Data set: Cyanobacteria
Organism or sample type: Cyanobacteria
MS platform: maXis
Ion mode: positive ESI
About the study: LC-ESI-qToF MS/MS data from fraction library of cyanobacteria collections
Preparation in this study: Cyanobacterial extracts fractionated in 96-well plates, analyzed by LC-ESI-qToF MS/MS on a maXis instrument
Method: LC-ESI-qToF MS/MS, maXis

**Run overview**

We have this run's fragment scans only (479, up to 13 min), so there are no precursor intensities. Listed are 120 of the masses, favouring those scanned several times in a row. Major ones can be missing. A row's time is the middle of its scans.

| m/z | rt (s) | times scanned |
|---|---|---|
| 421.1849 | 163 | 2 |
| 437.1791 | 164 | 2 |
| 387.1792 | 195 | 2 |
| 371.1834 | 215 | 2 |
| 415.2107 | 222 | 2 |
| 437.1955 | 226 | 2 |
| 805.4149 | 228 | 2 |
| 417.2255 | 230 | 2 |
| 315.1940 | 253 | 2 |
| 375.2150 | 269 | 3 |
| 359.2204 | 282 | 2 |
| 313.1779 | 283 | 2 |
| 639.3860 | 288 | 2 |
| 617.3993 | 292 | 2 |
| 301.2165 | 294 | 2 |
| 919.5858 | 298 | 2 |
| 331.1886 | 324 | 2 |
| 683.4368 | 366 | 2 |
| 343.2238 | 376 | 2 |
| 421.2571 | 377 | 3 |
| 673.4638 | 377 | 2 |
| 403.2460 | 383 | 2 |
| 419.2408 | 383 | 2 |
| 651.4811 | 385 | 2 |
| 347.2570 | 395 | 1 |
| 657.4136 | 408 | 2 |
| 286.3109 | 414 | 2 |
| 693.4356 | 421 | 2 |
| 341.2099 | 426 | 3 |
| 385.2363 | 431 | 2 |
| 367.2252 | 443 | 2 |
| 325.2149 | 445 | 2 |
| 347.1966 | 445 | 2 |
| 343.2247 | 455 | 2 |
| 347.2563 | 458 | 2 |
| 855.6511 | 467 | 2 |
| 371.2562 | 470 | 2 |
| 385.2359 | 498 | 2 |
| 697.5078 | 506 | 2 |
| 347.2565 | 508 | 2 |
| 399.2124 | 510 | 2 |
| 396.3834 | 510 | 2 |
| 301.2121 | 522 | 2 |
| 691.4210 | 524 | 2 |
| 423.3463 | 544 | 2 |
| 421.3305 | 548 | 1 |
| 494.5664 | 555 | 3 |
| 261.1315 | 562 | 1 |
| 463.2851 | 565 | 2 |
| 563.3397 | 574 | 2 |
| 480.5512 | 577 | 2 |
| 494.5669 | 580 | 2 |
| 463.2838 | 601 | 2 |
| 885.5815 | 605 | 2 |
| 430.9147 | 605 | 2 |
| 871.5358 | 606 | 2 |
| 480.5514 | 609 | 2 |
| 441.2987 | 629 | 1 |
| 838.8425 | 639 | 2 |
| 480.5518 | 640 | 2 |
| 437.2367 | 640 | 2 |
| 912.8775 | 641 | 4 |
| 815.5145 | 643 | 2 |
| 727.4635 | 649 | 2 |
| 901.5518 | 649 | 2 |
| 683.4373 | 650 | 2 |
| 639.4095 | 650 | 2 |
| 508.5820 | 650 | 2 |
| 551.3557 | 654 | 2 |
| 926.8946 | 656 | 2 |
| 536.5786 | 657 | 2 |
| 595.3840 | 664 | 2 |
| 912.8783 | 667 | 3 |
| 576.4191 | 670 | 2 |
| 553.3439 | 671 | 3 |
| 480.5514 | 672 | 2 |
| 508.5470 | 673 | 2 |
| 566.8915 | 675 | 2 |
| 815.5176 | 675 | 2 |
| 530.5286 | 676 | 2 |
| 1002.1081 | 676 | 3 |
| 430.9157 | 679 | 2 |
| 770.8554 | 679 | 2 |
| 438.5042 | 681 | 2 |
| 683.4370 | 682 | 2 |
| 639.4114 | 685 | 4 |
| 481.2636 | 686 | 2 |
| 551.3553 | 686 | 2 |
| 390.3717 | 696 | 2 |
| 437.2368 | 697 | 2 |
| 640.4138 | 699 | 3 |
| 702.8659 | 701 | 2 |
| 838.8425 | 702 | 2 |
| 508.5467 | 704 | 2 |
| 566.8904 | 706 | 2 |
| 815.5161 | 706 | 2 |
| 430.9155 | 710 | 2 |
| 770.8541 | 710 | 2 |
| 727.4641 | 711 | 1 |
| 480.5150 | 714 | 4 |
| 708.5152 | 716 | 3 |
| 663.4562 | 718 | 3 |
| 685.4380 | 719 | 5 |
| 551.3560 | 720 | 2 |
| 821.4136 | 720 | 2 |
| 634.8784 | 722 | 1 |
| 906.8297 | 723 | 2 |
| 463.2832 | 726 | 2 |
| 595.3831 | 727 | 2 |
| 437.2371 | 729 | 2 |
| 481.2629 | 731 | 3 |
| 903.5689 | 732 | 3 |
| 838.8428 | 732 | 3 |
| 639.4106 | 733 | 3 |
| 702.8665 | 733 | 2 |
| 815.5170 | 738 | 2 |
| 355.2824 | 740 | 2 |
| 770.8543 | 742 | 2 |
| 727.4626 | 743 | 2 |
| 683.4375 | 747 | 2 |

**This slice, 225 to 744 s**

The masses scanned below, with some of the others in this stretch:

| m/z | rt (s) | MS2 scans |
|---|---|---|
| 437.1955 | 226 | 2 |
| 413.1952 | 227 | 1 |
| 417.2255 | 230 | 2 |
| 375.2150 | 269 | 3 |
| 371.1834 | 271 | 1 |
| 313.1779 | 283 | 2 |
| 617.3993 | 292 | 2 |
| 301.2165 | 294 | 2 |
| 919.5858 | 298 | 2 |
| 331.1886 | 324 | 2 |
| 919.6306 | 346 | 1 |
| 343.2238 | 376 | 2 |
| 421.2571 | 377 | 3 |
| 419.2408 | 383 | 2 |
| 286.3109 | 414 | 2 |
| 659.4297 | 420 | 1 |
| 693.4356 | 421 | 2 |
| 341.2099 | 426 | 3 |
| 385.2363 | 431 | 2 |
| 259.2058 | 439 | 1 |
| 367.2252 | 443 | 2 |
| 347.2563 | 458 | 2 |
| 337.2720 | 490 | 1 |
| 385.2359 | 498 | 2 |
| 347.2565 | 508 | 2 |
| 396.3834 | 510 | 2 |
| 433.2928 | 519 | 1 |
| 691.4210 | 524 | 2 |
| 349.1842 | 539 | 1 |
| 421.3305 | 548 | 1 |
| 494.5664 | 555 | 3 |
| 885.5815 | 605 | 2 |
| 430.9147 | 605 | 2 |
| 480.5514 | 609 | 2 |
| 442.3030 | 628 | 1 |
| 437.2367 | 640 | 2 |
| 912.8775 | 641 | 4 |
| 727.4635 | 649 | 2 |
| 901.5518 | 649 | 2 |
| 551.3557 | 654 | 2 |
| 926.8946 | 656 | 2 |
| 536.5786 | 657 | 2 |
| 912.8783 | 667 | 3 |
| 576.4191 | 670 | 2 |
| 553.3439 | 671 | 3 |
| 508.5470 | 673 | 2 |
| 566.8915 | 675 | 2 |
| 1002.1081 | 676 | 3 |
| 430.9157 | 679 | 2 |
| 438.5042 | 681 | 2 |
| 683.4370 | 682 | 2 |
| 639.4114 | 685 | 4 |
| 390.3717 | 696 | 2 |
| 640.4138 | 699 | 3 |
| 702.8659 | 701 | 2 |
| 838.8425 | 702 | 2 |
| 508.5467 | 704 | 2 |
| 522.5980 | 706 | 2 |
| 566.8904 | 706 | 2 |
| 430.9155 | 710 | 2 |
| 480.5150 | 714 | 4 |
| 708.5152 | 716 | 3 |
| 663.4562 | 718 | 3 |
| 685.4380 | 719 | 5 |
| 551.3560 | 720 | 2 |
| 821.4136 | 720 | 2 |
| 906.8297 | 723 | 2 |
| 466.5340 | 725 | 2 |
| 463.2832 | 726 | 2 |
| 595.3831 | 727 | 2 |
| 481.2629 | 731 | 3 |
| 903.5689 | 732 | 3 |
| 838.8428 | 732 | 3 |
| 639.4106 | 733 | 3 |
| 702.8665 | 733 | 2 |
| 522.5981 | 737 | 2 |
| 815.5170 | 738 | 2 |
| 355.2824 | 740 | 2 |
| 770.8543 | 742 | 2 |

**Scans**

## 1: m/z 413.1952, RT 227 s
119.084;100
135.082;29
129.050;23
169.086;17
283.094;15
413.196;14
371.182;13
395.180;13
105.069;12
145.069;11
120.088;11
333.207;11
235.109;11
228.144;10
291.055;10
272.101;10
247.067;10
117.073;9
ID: Ion formula probably C22H30NaO6+.
Annotated peaks: 129.050: C4H10NaO3+ | 135.082: C9H11O+ | 169.086: C9H13O3+ | 235.109: C15H16NaO+ (C7H14O5 lost) | 283.094: C15H16NaO4+ (C7H14O2 lost) | 371.182: C20H28NaO5+ (C2H2O lost) | 395.180: C22H28NaO5+ (H2O lost) | 413.196: C22H30NaO6+ (precursor)

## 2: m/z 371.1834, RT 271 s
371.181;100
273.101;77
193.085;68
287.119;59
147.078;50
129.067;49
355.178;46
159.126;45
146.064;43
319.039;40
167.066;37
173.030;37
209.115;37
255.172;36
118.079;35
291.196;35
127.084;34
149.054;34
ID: Ion formula probably C20H28NaO5+. A better scan would help confirm this.

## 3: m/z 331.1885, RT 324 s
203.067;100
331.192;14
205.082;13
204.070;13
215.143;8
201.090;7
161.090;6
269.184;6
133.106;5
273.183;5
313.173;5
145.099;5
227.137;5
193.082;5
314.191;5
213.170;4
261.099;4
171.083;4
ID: Ion formula probably C20H27O4+. A better scan would help confirm this. Much of the strong signal is not assigned to this ion.

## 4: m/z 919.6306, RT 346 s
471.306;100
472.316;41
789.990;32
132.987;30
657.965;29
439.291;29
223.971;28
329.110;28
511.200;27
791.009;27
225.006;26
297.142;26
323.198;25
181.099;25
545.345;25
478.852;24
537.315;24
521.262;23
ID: The ion is C54H88NaO10+. A better scan would help confirm this.

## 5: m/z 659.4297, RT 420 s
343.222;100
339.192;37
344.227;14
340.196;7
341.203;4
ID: Ion formula probably C33H65NaO9P+. Another ion of the same compound would help confirm this.

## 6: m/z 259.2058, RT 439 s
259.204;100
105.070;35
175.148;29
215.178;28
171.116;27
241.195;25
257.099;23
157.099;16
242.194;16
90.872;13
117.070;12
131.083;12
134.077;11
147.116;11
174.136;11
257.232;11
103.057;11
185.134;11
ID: The ion is C18H27O+.

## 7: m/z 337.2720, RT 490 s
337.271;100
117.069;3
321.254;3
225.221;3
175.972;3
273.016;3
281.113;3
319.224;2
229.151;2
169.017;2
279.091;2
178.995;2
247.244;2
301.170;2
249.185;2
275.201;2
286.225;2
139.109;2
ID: Ion formula probably C21H37O3+. A better scan would help confirm this.

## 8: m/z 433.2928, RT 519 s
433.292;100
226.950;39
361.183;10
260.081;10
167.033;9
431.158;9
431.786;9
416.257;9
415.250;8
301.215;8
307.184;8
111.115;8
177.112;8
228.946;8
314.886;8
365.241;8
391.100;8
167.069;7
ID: Ion formula probably C24H42NaO5+. Another ion of the same compound would help confirm this.

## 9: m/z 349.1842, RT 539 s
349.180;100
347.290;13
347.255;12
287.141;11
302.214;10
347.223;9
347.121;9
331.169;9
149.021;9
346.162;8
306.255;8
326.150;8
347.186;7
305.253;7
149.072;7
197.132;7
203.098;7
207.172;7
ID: Ion formula probably C18H23F2N4O+.

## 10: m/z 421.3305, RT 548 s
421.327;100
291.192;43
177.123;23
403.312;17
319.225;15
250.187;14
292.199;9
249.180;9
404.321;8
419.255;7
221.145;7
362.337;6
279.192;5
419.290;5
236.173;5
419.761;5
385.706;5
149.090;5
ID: Ion formula probably C26H45O4+.

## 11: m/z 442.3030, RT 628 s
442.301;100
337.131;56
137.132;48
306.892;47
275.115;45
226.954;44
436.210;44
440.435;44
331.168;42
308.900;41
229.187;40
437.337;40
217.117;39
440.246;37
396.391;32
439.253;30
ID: Ion formula probably C26H42NaO4+. What was isolated is the M+1 isotope of that ion.

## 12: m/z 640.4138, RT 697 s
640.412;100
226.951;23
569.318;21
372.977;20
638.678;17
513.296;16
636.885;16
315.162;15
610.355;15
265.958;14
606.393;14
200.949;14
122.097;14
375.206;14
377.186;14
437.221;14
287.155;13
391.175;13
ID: Ion formula probably C33H60NaO10+. What was isolated is the M+1 isotope of that ion.

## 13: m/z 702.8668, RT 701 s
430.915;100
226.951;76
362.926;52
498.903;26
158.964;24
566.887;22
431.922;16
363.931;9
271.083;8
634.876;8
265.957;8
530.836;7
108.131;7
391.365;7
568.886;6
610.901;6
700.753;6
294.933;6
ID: Reads as salt cluster ion.

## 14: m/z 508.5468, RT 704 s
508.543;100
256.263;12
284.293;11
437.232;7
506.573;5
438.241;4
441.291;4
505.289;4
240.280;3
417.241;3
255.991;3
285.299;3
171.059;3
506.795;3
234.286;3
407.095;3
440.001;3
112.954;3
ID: Ion formula probably C34H70NO+. A better scan would help confirm this.

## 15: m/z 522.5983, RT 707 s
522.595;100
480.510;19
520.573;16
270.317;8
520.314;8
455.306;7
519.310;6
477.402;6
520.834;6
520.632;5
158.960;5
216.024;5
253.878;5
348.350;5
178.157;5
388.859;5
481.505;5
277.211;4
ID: Ion formula probably C36H76N+.

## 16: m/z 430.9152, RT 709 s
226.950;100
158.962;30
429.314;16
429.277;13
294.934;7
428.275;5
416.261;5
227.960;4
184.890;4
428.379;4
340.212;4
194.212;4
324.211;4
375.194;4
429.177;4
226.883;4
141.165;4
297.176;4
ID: Reads as salt cluster ion.

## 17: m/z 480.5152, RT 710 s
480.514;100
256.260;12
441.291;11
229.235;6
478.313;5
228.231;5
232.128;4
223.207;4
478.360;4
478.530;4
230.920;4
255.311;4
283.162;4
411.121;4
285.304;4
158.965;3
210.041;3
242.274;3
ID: Ion formula probably C32H66NO+. A better scan would help confirm this.

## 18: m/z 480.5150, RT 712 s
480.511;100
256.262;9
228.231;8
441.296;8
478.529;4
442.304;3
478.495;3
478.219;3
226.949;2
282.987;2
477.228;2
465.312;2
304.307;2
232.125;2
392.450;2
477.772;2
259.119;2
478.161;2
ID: Ion formula probably C32H66NO+.

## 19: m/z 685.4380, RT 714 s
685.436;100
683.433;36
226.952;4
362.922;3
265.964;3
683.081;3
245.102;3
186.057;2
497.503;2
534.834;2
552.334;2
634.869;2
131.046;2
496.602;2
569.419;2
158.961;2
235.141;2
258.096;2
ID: The ion is C42H63NaO4P+. Another ion of the same compound would help confirm this.

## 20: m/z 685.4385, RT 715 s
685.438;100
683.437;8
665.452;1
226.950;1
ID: The ion is C42H63NaO4P+. Another ion of the same compound would help confirm this.

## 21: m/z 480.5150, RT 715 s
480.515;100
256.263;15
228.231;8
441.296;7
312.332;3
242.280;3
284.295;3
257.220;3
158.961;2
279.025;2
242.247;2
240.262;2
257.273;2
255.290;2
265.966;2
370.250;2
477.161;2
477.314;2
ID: Ion formula probably C32H66NO+.

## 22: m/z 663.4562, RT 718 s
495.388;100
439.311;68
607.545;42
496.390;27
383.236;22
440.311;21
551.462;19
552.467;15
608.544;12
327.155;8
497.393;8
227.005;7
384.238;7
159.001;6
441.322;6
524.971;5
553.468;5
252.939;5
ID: Ion formula probably C42H64O4P+. A better scan would help confirm this.

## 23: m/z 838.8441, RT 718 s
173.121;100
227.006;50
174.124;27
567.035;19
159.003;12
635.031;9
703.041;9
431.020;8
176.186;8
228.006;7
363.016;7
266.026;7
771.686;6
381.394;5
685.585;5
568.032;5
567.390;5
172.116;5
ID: Reads as salt cluster ion. A better scan would help confirm this.

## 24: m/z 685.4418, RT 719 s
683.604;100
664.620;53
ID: Ion formula probably C42H63NaO4P+. Another ion of the same compound would help confirm this.

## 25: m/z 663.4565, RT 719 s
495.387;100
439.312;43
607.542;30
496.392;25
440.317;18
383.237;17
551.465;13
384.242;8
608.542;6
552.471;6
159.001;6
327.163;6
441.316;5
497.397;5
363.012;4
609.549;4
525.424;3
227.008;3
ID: Ion formula probably C42H64O4P+. A better scan would help confirm this.

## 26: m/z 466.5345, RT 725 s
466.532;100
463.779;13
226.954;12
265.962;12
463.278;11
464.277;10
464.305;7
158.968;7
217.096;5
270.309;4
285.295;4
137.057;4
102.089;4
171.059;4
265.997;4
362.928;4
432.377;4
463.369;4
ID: Ion formula probably C32H68N+. A better scan would help confirm this.

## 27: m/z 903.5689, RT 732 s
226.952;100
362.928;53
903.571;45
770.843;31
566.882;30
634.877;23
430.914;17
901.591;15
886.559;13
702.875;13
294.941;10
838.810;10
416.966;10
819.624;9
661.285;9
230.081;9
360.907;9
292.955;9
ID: Ion formula probably C55H75N4O7+. A better scan would help confirm this. Much of the strong signal is not assigned to this ion.

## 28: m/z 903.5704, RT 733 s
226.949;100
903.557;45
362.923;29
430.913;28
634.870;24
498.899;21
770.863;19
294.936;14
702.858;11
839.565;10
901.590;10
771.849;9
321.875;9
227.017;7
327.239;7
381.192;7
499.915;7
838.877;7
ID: Ion formula probably C55H75N4O7+. A better scan would help confirm this. Much of the strong signal is not assigned to this ion.

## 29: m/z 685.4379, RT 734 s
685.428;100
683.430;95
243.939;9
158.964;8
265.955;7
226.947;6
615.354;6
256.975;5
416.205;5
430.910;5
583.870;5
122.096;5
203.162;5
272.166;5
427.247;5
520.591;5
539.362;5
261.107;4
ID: The ion is C42H63NaO4P+. Another ion of the same compound would help confirm this.

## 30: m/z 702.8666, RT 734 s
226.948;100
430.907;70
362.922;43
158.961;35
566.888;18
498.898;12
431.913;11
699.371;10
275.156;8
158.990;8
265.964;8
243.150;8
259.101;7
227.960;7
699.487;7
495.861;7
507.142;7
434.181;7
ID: Reads as salt cluster ion.

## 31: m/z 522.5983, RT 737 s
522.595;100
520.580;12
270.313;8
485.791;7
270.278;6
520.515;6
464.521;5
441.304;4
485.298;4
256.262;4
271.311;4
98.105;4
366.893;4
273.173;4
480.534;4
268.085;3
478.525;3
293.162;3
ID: Ion formula probably C36H76N+.

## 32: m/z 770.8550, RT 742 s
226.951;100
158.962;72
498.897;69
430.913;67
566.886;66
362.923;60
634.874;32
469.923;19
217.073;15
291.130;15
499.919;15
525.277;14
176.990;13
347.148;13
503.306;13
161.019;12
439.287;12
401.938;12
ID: Reads as salt cluster ion. A better scan would help confirm this.

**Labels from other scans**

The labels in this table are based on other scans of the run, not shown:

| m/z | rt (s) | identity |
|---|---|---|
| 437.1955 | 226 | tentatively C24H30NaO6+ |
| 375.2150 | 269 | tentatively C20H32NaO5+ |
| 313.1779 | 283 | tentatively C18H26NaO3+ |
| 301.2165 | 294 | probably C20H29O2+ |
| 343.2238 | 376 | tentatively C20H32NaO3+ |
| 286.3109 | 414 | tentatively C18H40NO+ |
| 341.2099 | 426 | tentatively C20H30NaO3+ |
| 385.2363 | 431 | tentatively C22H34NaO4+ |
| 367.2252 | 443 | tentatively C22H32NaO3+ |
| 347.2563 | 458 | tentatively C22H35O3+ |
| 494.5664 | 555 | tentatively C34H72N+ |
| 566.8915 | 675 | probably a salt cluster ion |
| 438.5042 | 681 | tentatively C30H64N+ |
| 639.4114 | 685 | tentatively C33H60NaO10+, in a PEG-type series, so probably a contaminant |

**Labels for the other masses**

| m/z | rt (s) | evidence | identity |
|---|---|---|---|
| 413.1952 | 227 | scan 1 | tentatively C22H30NaO6+ |
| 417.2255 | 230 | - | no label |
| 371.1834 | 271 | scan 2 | tentatively C20H28NaO5+ |
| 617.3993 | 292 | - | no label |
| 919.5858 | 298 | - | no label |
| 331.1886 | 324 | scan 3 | tentatively C20H27O4+ (the spectrum may be mixed) |
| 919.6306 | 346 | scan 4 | probably C54H88NaO10+ |
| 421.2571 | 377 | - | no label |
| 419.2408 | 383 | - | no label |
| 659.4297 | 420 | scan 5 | tentatively C33H65NaO9P+ |
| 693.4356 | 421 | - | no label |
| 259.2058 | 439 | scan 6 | probably C18H27O+ |
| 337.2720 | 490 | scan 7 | tentatively C21H37O3+ |
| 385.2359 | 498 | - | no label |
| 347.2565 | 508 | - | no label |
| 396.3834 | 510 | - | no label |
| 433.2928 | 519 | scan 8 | tentatively C24H42NaO5+ |
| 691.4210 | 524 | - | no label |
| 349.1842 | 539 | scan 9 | tentatively C18H23F2N4O+ |
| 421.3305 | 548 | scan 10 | tentatively C26H45O4+ |
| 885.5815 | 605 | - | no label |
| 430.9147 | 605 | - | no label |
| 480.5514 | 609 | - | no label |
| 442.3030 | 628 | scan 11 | perhaps an isotope peak of C26H42NaO4+ |
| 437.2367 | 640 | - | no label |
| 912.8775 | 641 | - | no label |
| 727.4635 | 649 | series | likely an ethoxylated polymer, in a series with steps of C2H4O |
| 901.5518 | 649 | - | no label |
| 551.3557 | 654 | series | likely an ethoxylated polymer, in a series with steps of C2H4O |
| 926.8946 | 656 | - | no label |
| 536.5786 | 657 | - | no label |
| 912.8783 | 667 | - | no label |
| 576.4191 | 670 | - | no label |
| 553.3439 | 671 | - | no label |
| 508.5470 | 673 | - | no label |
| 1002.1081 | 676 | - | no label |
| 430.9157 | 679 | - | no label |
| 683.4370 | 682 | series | likely an ethoxylated polymer, in a series with steps of C2H4O |
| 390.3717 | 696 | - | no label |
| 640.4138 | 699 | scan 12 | perhaps an isotope peak of C33H60NaO10+ |
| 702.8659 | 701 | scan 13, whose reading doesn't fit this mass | no label |
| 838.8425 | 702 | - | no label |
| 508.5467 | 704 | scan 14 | tentatively C34H70NO+ |
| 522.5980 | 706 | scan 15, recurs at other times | tentatively C36H76N+ (perhaps background, or a peak's tail) |
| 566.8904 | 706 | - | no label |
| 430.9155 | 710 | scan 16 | probably a salt cluster ion |
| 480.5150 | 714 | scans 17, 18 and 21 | tentatively C32H66NO+ |
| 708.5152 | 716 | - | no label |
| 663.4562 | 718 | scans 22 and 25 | tentatively C42H64O4P+ |
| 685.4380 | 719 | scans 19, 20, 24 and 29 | probably C42H63NaO4P+ |
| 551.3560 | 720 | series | likely an ethoxylated polymer, in a series with steps of C2H4O |
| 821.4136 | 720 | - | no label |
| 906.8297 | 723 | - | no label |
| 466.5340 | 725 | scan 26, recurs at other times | tentatively C32H68N+ (perhaps background, or a peak's tail) |
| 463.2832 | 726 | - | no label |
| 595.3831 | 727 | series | likely an ethoxylated polymer, in a series with steps of C2H4O |
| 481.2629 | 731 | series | likely an ethoxylated polymer, in a series with steps of C2H4O |
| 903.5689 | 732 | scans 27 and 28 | tentatively C55H75N4O7+ (the spectrum may be mixed) |
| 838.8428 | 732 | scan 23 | probably a salt cluster ion |
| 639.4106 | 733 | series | likely an ethoxylated polymer, in a series with steps of C2H4O |
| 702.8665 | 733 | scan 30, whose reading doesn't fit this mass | no label |
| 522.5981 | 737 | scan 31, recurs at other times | tentatively C36H76N+ (perhaps background, or a peak's tail) |
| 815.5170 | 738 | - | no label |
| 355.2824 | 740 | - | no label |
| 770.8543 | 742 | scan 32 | probably a salt cluster ion |